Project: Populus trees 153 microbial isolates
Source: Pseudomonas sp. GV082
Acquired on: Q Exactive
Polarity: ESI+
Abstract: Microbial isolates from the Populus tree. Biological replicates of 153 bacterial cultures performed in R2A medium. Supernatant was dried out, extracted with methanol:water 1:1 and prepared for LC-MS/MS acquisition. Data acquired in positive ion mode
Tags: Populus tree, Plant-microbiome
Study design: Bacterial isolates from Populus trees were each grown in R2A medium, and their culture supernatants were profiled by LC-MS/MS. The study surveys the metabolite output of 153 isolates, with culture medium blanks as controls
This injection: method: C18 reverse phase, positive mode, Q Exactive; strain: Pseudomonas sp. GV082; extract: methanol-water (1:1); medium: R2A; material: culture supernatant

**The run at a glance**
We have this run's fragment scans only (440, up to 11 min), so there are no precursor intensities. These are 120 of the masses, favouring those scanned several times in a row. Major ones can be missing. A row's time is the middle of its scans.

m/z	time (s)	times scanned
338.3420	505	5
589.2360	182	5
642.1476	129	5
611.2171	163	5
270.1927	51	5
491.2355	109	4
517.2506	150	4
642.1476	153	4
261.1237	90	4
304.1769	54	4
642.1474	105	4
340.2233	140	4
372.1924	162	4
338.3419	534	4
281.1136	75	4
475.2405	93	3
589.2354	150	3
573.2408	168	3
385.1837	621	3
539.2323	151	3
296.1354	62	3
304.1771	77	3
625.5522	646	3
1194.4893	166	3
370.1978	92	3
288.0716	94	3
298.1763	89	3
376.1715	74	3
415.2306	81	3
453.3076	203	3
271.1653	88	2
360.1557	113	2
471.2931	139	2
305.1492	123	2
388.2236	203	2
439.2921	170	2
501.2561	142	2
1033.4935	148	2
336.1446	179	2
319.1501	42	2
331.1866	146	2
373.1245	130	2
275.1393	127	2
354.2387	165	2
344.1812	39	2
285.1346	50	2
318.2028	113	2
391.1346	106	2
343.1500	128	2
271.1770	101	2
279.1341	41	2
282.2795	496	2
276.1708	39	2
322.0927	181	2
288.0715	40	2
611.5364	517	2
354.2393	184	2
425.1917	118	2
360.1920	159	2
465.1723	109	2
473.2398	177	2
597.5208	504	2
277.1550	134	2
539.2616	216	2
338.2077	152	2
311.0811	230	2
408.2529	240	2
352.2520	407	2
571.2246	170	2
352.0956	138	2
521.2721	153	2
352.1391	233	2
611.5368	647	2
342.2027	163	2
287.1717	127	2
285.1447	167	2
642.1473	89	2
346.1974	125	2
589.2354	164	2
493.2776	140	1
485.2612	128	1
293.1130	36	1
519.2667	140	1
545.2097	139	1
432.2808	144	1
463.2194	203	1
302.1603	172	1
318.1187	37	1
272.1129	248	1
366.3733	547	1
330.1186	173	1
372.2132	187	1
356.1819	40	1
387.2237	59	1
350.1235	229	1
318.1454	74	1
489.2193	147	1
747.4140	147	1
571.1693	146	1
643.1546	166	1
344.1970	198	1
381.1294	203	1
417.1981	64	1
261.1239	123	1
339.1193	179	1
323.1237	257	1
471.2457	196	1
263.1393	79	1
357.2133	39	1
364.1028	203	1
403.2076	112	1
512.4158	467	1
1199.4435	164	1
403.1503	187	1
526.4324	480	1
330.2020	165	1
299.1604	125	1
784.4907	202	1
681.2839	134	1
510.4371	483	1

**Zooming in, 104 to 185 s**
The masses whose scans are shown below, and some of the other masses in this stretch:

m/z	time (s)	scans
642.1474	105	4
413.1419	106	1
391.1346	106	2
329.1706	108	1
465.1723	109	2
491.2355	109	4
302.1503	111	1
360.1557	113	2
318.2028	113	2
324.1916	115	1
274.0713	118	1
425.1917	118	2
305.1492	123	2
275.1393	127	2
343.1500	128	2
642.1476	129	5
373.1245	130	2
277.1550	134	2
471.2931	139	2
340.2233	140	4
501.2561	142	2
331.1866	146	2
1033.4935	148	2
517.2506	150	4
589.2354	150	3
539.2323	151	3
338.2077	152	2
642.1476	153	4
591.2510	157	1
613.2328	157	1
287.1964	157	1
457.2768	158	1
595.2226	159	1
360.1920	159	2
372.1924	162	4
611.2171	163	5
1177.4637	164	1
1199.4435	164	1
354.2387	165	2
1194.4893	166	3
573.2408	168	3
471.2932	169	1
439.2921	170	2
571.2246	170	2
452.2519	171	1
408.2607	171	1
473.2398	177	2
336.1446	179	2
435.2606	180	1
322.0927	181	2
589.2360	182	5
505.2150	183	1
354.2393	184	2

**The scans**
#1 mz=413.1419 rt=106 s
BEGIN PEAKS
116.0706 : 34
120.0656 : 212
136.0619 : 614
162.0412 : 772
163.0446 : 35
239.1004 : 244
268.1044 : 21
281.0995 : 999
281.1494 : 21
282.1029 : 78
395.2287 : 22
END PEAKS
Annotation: Formula C15H20N6O8, ion [M+H]+. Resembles N6-Threonylcarbamoyladenosine (CC(O)C(NC(=O)Nc1ncnc2c1ncn2C1OC(CO)C(O)C1O)C(=O)O) but not peak for peak; possibly an isomer. Belongs to Nucleosides, nucleotides, and analogues / Purine nucleosides.
Peak formulas, by exact mass:
- 120.0656 C4H10NO3+
- 136.0619 C5H6N5+
- 162.0412 C6H4N5O+
- 281.0995 C10H13N6O4+ (loss of C5H8O4)

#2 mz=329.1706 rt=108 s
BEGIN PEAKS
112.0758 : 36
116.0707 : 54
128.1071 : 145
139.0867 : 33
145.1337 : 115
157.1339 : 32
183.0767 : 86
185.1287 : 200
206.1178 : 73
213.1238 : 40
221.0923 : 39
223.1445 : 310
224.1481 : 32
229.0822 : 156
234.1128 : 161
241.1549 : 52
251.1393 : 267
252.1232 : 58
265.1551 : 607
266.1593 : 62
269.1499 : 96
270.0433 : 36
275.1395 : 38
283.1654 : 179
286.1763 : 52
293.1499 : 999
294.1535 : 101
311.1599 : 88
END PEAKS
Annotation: Likely formula C15H24N2O6 ([M+H]+, ion C15H25N2O6+). (p = 0.86).
Peak formulas, by exact mass:
- 116.0707 C5H10NO2+
- 128.1071 C7H14NO+
- 145.1337 C7H17N2O+ (loss of C8H8O5)
- 183.0767 C8H11N2O3+ (loss of C7H14O3)
- 185.1287 C9H17N2O2+ (loss of C6H8O4)
- 206.1178 C12H16NO2+ (loss of C3H9NO4)
- 213.1238 C10H17N2O3+ (loss of C5H8O3)
- 223.1445 C12H19N2O2+ (loss of C3H6O4)
- 229.0822 C9H13N2O5+ (loss of C6H12O)
- 234.1128 C13H16NO3+
- 241.1549 C12H21N2O3+ (loss of C3H4O3)
- 251.1393 C13H19N2O3+ (loss of C2H6O3)
- 252.1232 C13H18NO4+ (loss of C2H7NO2)
- 265.1551 C14H21N2O3+ (loss of CH2O2 + H2O)
- 269.1499 C13H21N2O4+ (loss of C2H4O2)
- 283.1654 C14H23N2O4+ (loss of CH2O2)
- 293.1499 C15H21N2O4+ (loss of 2 H2O)
- 311.1599 C15H23N2O5+ (loss of H2O)

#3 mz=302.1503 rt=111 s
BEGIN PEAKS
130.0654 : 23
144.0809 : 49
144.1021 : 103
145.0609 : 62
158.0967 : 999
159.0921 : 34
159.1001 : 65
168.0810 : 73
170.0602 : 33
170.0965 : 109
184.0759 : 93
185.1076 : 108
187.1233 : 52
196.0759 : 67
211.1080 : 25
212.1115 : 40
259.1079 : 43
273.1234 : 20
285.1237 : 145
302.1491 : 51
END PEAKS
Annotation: Likely formula C16H19N3O3 ([M+H]+, ion C16H20N3O3+). (p = 1.00).
Possible structures for C16H19N3O3 [M+H]+ (probability):
- CC(NC(=O)C1Cc2c([nH]c3ccccc23)C(C)N1)C(=O)O (in silico) (0.16)
- something else (0.84)
Peak formulas, by exact mass:
- 144.0809 C10H10N+ (loss of C6H10N2O3)
- 144.1021 C7H14NO2+ (loss of C9H6N2O)
- 145.0609 C5H9N2O3+ (loss of C11H11N)
- 158.0967 C11H12N+ (loss of C5H8N2O3)
- 168.0810 C12H10N+ (loss of C4H10N2O3)
- 170.0965 C12H12N+ (loss of C4H8N2O3)
- 184.0759 C12H10NO+ (loss of C4H10N2O2)
- 185.1076 C12H13N2+ (loss of C4H7NO3)
- 187.1233 C12H15N2+ (loss of C4H5NO3)
- 196.0759 C13H10NO+ (loss of C3H10N2O2)
- 259.1079 C14H15N2O3+ (loss of C2H5N)
- 285.1237 C16H17N2O3+ (loss of NH3)
- 302.1491 C16H20N3O3+ precursor

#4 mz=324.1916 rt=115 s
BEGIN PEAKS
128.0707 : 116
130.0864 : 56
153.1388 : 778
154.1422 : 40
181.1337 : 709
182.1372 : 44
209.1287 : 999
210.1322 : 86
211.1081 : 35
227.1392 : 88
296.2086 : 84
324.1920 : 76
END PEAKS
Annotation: Likely formula C16H25N3O4 ([M+H]+, ion C16H26N3O4+). (p = 0.98). Likely class: Carboxylic acids and derivatives.
Peak formulas, by exact mass:
- 128.0707 C6H10NO2+ (loss of C10H16N2O2)
- 130.0864 C6H12NO2+ (loss of C10H14N2O2)
- 153.1388 C9H17N2+ (loss of C7H9NO4)
- 181.1337 C10H17N2O+ (loss of C6H9NO3)
- 209.1287 C11H17N2O2+ (loss of C5H9NO2)
- 227.1392 C11H19N2O3+ (loss of C5H7NO)
- 324.1920 C16H26N3O4+ precursor

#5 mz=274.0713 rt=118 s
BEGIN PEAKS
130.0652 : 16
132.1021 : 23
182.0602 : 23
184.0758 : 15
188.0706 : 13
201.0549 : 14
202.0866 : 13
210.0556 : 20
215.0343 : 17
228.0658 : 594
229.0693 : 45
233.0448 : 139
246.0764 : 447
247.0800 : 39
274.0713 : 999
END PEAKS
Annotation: Likely formula C14H11NO5 ([M+H]+, ion C14H12NO5+). (p = 0.93).
Peak formulas, by exact mass:
- 228.0658 C13H10NO3+ (loss of CH2O2)
- 233.0448 C12H9O5+ (loss of C2H3N)
- 246.0764 C13H12NO4+ (loss of CO)
- 274.0713 C14H12NO5+ precursor

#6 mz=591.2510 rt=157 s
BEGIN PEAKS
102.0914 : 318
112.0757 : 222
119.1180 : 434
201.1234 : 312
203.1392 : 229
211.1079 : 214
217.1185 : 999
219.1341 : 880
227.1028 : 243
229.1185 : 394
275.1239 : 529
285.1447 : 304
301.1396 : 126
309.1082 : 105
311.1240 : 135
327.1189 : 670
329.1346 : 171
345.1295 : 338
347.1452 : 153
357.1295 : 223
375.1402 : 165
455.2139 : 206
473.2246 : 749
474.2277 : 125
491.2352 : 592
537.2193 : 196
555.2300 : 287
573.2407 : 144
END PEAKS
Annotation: Likely formula C24H38N4O13 ([M+H]+, ion C24H39N4O13+). (p = 0.88).
Peak formulas, by exact mass:
- 102.0914 C5H12NO+
- 112.0757 C6H10NO+
- 119.1180 C5H15N2O+
- 201.1234 C9H17N2O3+
- 203.1392 C9H19N2O3+
- 211.1079 C10H15N2O3+
- 217.1185 C9H17N2O4+
- 219.1341 C9H19N2O4+
- 227.1028 C10H15N2O4+
- 229.1185 C10H17N2O4+
- 275.1239 C11H19N2O6+
- 285.1447 C13H21N2O5+
- 301.1396 C13H21N2O6+
- 309.1082 C14H17N2O6+
- 311.1240 C14H19N2O6+
- 327.1189 C14H19N2O7+
- 329.1346 C14H21N2O7+
- 345.1295 C14H21N2O8+
- 347.1452 C14H23N2O8+
- 357.1295 C15H21N2O8+
- 375.1402 C15H23N2O9+
- 491.2352 C20H35N4O10+ (loss of C4H4O3)
- 537.2193 C24H33N4O10+ (loss of 3 H2O)
- 555.2300 C24H35N4O11+ (loss of 2 H2O)
- 573.2407 C24H37N4O12+ (loss of H2O)

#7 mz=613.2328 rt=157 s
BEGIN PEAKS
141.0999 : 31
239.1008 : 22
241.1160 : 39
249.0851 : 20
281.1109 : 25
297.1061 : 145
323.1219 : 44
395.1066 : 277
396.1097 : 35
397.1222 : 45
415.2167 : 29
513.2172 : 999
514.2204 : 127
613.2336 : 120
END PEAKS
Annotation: Appears at about the same time as scan 6, and the two masses fit one molecule, C24H38N4O13, as [M+H]+ there and [M+Na]+ here. The ion is then C24H38N4NaO13+.
Possible structures for C24H38N4O13 [M+Na]+ (probability):
- O=C(O)C=CC(=O)N(O)CCCCCNC(=O)CC(O)(CC(=O)NCCCCCN(O)C(=O)CCC(=O)O)C(=O)O (in silico) (0.13)
- something else (0.87)
Peak formulas, by exact mass:
- 297.1061 C11H18N2NaO6+
- 323.1219 C13H20N2NaO6+
- 395.1066 C15H20N2NaO9+
- 397.1222 C15H22N2NaO9+
- 513.2172 C20H34N4NaO10+ (loss of C4H4O3)
- 613.2336 C24H38N4NaO13+ precursor

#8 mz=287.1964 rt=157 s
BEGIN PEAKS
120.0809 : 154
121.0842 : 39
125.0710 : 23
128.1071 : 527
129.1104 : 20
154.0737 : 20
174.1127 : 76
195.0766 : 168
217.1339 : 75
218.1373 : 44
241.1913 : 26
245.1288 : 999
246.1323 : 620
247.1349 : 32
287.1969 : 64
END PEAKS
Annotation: Likely formula C14H26N2O4 ([M+H]+, ion C14H27N2O4+). Some main peaks are unassigned, so the spectrum may be mixed.

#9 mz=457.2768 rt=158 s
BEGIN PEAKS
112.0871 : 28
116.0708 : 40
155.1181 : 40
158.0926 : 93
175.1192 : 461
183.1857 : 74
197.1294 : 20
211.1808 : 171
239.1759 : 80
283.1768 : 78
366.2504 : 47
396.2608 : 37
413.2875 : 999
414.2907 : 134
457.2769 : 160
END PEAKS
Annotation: Precursor loses CO2 to 413.2875. Low-mass fragments fit 158.0926 C6H12N3O2+. Ranked ion formulas (unconfirmed): C20H37N6O6+, score 0.19.

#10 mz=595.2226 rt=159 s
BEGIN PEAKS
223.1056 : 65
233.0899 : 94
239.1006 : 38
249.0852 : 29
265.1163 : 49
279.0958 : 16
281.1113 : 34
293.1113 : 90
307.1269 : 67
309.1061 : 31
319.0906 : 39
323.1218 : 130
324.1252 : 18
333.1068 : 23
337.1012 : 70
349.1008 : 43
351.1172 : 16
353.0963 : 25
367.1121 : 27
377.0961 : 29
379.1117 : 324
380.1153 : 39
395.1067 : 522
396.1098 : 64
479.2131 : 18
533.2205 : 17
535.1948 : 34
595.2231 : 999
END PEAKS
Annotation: Likely formula C24H36N4O12 ([M+Na]+, ion C24H36N4NaO12+). (p = 0.88).
Peak formulas, by exact mass:
- 223.1056 C9H16N2NaO3+
- 233.0899 C10H14N2NaO3+
- 239.1006 C9H16N2NaO4+
- 249.0852 C10H14N2NaO4+
- 265.1163 C11H18N2NaO4+
- 281.1113 C11H18N2NaO5+
- 293.1113 C12H18N2NaO5+
- 307.1269 C13H20N2NaO5+
- 309.1061 C12H18N2NaO6+
- 319.0906 C13H16N2NaO6+
- 323.1218 C13H20N2NaO6+
- 333.1068 C14H18N2NaO6+
- 337.1012 C13H18N2NaO7+
- 349.1008 C14H18N2NaO7+
- 353.0963 C13H18N2NaO8+
- 367.1121 C14H20N2NaO8+
- 377.0961 C15H18N2NaO8+
- 379.1117 C15H20N2NaO8+
- 395.1067 C15H20N2NaO9+
- 595.2231 C24H36N4NaO12+ precursor

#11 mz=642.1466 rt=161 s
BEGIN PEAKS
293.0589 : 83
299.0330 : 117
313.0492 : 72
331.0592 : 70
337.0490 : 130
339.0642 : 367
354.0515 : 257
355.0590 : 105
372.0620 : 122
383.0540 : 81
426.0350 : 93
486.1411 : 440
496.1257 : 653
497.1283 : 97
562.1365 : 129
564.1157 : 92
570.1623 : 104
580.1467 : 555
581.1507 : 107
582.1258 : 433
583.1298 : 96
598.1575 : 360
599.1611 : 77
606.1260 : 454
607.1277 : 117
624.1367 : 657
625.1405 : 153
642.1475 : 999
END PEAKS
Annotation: Precursor loses H2O to 624.1367, 2 H2O to 606.1260, CO2 to 598.1575, C2H4O2 to 582.1258.

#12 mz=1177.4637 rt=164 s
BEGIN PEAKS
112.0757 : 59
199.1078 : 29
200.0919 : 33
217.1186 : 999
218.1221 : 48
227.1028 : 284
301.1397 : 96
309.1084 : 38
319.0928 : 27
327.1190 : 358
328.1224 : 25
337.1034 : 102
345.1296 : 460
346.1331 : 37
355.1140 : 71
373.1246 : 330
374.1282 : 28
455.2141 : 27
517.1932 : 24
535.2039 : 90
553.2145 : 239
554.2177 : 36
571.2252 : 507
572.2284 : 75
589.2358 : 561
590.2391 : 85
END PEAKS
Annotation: Tentative composition C48H73N8O26+. (p = 0.52).
Peak formulas, by exact mass:
- 112.0757 C6H10NO+
- 217.1186 C9H17N2O4+
- 227.1028 C10H15N2O4+
- 301.1397 C13H21N2O6+

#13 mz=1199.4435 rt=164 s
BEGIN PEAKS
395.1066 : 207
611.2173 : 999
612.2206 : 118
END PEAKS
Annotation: Tentative composition C48H72N8NaO26+. Some main peaks are unassigned, so the spectrum may be mixed.

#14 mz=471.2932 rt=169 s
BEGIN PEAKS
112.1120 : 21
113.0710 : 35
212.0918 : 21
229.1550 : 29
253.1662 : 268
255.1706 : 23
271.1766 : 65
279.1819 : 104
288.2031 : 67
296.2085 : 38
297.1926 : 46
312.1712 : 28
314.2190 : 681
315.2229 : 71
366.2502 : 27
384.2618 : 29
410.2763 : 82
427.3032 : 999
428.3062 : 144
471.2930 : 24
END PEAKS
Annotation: Precursor loses CO2 to 427.3032.

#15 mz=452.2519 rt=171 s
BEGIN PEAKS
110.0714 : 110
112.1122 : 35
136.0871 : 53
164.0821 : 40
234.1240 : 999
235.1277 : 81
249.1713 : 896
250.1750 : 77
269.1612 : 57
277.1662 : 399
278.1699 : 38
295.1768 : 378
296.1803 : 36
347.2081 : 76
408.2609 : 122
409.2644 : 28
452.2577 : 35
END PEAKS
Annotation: Tentative composition C21H34N5O6+. (p = 0.60).
Peak formulas, by exact mass:
- 110.0714 C5H8N3+
- 136.0871 C7H10N3+
- 164.0821 C8H10N3O+
- 234.1240 C12H16N3O2+
- 249.1713 C13H21N4O+
- 269.1612 C12H21N4O3+ (loss of C9H13NO3)
- 277.1662 C14H21N4O2+ (loss of C7H13NO4)
- 295.1768 C14H23N4O3+ (loss of C7H11NO3)
- 347.2081 C18H27N4O3+ (loss of C3H7NO3)
- 408.2609 C20H34N5O4+ (loss of CO2)

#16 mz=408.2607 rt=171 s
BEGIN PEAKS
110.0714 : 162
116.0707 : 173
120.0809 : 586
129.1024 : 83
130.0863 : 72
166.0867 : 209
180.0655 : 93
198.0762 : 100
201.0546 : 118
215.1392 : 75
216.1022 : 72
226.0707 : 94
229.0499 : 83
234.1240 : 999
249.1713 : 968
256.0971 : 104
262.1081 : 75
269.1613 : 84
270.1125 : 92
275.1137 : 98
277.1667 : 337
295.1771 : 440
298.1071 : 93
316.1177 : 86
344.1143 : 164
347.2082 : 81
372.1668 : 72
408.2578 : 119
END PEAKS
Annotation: Likely formula C20H33N5O4 ([M+H]+, ion C20H34N5O4+). This scan alone may not settle the call. (p = 0.80).
Peak formulas, by exact mass:
- 110.0714 C5H8N3+
- 116.0707 C5H10NO2+
- 120.0809 C8H10N+
- 129.1024 C6H13N2O+
- 130.0863 C6H12NO2+
- 166.0867 C9H12NO2+
- 180.0655 C9H10NO3+
- 198.0762 C9H12NO4+
- 201.0546 C12H9O3+
- 215.1392 C10H19N2O3+ (loss of C10H15N3O)
- 216.1022 C13H14NO2+ (loss of C7H20N4O2)
- 234.1240 C12H16N3O2+ (loss of C8H18N2O2)
- 249.1713 C13H21N4O+ (loss of C7H13NO3)
- 262.1081 C14H16NO4+ (loss of C6H18N4)
- 269.1613 C12H21N4O3+ (loss of C8H13NO)
- 277.1667 C14H21N4O2+ (loss of C6H13NO2)
- 295.1771 C14H23N4O3+ (loss of C6H11NO)
- 347.2082 C18H27N4O3+ (loss of C2H7NO)
- 408.2578 C20H34N5O4+ precursor

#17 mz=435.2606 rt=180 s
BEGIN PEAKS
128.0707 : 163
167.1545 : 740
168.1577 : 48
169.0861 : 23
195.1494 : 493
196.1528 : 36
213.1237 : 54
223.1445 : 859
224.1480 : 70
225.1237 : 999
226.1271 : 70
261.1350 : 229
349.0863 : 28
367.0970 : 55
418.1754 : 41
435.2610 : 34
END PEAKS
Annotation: Likely formula C22H34N4O5 ([M+H]+, ion C22H35N4O5+). (p = 0.81).
Peak formulas, by exact mass:
- 128.0707 C6H10NO2+
- 167.1545 C10H19N2+
- 195.1494 C11H19N2O+
- 213.1237 C10H17N2O3+
- 223.1445 C12H19N2O2+
- 225.1237 C11H17N2O3+
- 261.1350 C13H17N4O2+ (loss of C9H18O3)
- 435.2610 C22H35N4O5+ precursor

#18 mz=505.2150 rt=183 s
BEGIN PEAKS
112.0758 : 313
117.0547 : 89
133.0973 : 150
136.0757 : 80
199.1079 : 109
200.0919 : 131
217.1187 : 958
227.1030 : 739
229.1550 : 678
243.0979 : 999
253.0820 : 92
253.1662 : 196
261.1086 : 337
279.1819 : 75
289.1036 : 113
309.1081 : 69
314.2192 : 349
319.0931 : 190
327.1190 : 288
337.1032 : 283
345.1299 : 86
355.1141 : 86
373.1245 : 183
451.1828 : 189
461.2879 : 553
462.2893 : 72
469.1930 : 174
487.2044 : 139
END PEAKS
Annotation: Tentative composition C20H33N4O11+. (p = 0.67).
Peak formulas, by exact mass:
- 112.0758 C6H10NO+
- 117.0547 C5H9O3+
- 133.0973 C5H13N2O2+
- 136.0757 C8H10NO+
- 199.1079 C9H15N2O3+
- 200.0919 C9H14NO4+
- 217.1187 C9H17N2O4+
- 227.1030 C10H15N2O4+
- 229.1550 C11H21N2O3+
- 243.0979 C10H15N2O5+
- 253.0820 C11H13N2O5+
- 253.1662 C12H21N4O2+
- 261.1086 C10H17N2O6+
- 279.1819 C14H23N4O2+
- 289.1036 C11H17N2O7+
- 309.1081 C14H17N2O6+ (loss of C6H16N2O5)
- 327.1190 C14H19N2O7+ (loss of C6H14N2O4)
- 345.1299 C14H21N2O8+ (loss of C6H12N2O3)
- 355.1141 C15H19N2O8+ (loss of C5H14N2O3)
- 373.1245 C15H21N2O9+ (loss of C5H12N2O2)
- 451.1828 C20H27N4O8+ (loss of 3 H2O)
- 469.1930 C20H29N4O9+ (loss of 2 H2O)
- 487.2044 C20H31N4O10+ (loss of H2O)

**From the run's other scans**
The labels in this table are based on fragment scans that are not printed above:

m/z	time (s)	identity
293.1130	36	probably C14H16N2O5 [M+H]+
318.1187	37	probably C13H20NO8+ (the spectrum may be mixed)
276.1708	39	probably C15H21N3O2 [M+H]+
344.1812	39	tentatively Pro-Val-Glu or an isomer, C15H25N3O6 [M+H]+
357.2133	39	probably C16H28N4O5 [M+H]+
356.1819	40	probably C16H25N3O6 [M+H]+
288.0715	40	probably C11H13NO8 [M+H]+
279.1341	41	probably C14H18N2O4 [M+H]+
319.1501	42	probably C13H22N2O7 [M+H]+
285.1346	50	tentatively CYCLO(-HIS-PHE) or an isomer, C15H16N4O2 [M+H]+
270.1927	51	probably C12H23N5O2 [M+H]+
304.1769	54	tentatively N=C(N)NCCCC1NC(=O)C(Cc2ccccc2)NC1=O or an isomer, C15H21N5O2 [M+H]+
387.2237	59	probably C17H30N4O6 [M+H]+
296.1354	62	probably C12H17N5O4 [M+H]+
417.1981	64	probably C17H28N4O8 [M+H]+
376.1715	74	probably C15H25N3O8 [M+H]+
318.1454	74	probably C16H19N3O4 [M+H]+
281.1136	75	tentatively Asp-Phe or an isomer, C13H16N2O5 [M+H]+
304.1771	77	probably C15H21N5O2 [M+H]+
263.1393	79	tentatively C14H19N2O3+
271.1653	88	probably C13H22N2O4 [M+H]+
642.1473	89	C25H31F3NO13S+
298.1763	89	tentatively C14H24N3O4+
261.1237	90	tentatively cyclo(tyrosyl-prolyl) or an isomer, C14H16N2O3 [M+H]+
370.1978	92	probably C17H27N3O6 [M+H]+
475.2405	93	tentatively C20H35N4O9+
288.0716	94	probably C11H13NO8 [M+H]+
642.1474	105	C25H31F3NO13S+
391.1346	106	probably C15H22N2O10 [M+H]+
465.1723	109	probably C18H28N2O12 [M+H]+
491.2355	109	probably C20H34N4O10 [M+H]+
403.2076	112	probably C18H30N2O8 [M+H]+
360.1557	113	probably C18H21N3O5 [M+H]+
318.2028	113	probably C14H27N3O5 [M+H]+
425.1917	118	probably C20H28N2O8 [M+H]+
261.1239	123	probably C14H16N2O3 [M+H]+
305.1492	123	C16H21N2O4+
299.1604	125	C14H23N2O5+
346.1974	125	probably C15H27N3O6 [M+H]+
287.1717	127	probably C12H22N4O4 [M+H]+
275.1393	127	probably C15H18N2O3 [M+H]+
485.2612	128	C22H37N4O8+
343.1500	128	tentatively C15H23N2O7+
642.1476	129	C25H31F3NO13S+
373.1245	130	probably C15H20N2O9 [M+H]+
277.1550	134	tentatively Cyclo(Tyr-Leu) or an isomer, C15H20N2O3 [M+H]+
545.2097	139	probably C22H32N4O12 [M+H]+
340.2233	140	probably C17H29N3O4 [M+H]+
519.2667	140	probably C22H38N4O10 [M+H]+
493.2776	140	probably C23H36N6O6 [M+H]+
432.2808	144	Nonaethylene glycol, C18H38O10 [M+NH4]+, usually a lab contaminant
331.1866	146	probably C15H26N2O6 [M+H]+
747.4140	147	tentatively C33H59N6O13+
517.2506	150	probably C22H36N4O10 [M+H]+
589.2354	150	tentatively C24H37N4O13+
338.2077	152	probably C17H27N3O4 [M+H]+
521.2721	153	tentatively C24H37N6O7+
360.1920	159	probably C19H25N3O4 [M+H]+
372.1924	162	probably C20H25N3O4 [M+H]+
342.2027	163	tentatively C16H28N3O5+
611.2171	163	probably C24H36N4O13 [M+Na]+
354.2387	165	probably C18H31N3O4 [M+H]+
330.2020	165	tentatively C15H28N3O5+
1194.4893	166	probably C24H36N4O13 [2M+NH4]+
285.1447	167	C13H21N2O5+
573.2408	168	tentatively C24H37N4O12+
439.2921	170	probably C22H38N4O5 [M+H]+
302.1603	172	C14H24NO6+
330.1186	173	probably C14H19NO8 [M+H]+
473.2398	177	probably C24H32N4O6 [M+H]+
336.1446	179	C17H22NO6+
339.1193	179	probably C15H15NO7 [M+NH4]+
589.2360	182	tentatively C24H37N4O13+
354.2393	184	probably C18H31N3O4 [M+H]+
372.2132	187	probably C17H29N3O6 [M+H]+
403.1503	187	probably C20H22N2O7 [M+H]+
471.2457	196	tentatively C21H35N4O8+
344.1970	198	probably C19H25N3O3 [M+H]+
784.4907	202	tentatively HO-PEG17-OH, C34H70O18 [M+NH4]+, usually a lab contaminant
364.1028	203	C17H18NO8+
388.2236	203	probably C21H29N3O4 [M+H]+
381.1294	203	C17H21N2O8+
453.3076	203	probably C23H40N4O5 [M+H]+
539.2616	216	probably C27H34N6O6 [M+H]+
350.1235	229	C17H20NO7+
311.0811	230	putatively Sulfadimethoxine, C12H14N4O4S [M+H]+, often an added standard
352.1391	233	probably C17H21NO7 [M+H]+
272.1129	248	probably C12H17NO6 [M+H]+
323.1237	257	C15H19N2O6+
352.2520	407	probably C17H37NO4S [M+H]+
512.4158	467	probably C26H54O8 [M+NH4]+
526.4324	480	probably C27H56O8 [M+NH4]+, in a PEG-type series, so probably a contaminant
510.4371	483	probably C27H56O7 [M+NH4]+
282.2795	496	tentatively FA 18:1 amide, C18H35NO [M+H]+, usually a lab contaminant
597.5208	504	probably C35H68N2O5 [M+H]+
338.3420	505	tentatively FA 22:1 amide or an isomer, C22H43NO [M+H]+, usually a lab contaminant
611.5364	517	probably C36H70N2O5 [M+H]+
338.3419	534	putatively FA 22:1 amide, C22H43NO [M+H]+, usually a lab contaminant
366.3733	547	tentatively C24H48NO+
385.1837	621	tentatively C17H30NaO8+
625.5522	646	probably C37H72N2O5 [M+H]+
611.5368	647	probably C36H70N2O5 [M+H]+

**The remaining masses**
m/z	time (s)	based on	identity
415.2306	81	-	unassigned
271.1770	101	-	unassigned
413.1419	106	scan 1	tentatively N6-Threonylcarbamoyladenosine or an isomer, C15H20N6O8 [M+H]+
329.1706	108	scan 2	probably C15H24N2O6 [M+H]+
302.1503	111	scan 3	probably C16H19N3O3 [M+H]+
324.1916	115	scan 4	probably C16H25N3O4 [M+H]+
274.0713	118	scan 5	probably C14H11NO5 [M+H]+
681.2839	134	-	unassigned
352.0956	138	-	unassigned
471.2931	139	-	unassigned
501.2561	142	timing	probably [M+H-H2O]+ of the molecule that gives 519.2667 (C22H38N4O10)
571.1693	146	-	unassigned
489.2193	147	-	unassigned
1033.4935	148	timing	probably [2M+H]+ of the molecule that gives 517.2506 (C22H36N4O10)
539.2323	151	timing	probably [M+Na]+ of the molecule that gives 517.2506 (C22H36N4O10)
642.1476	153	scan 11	unassigned
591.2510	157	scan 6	probably C24H38N4O13 [M+H]+
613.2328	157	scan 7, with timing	probably [M+Na]+ of the molecule that gives 591.2510 (C24H38N4O13)
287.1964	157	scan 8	probably C14H26N2O4 [M+H]+ (the spectrum may be mixed)
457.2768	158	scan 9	unassigned
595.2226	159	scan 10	probably C24H36N4O12 [M+Na]+
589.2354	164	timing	probably [M+H]+ of the molecule that gives 611.2171 (C24H36N4O13)
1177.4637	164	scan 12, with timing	probably [2M+H]+ of the molecule that gives 611.2171 (C24H36N4O13)
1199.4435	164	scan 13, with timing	probably [2M+Na]+ of the molecule that gives 611.2171 (C24H36N4O13)
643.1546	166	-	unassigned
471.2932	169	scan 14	unassigned
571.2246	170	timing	probably [M+H-H2O]+ of the molecule that gives 1194.4893 (C24H36N4O13)
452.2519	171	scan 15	tentatively C21H34N5O6+
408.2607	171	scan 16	probably C20H33N5O4 [M+H]+
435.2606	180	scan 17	probably C22H34N4O5 [M+H]+
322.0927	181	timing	probably [M+H]+ of the molecule that gives 339.1193 (C15H15NO7)
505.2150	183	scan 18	tentatively C20H33N4O11+
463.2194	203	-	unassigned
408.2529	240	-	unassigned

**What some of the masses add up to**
- At 140 s, 2 masses probably come from one molecule, C22H38N4O10: 519.2667 [M+H]+ and 501.2561 [M+H-H2O]+.
- At 150 s, 3 masses probably come from one molecule, C22H36N4O10: 517.2506 [M+H]+, 539.2323 [M+Na]+ and 1033.4935 [2M+H]+.
- At 157 s, 2 masses probably come from one molecule, C24H38N4O13: 591.2510 [M+H]+ and 613.2328 [M+Na]+.
- At 163 s, 4 masses probably come from one molecule, C24H36N4O13: 611.2171 [M+Na]+, 589.2354 [M+H]+, 1177.4637 [2M+H]+ and 1199.4435 [2M+Na]+.
- At 166 s, 2 masses probably come from one molecule, C24H36N4O13: 1194.4893 [2M+NH4]+ and 571.2246 [M+H-H2O]+.
- At 179 s, 2 masses probably come from one molecule, C15H15NO7: 339.1193 [M+NH4]+ and 322.0927 [M+H]+.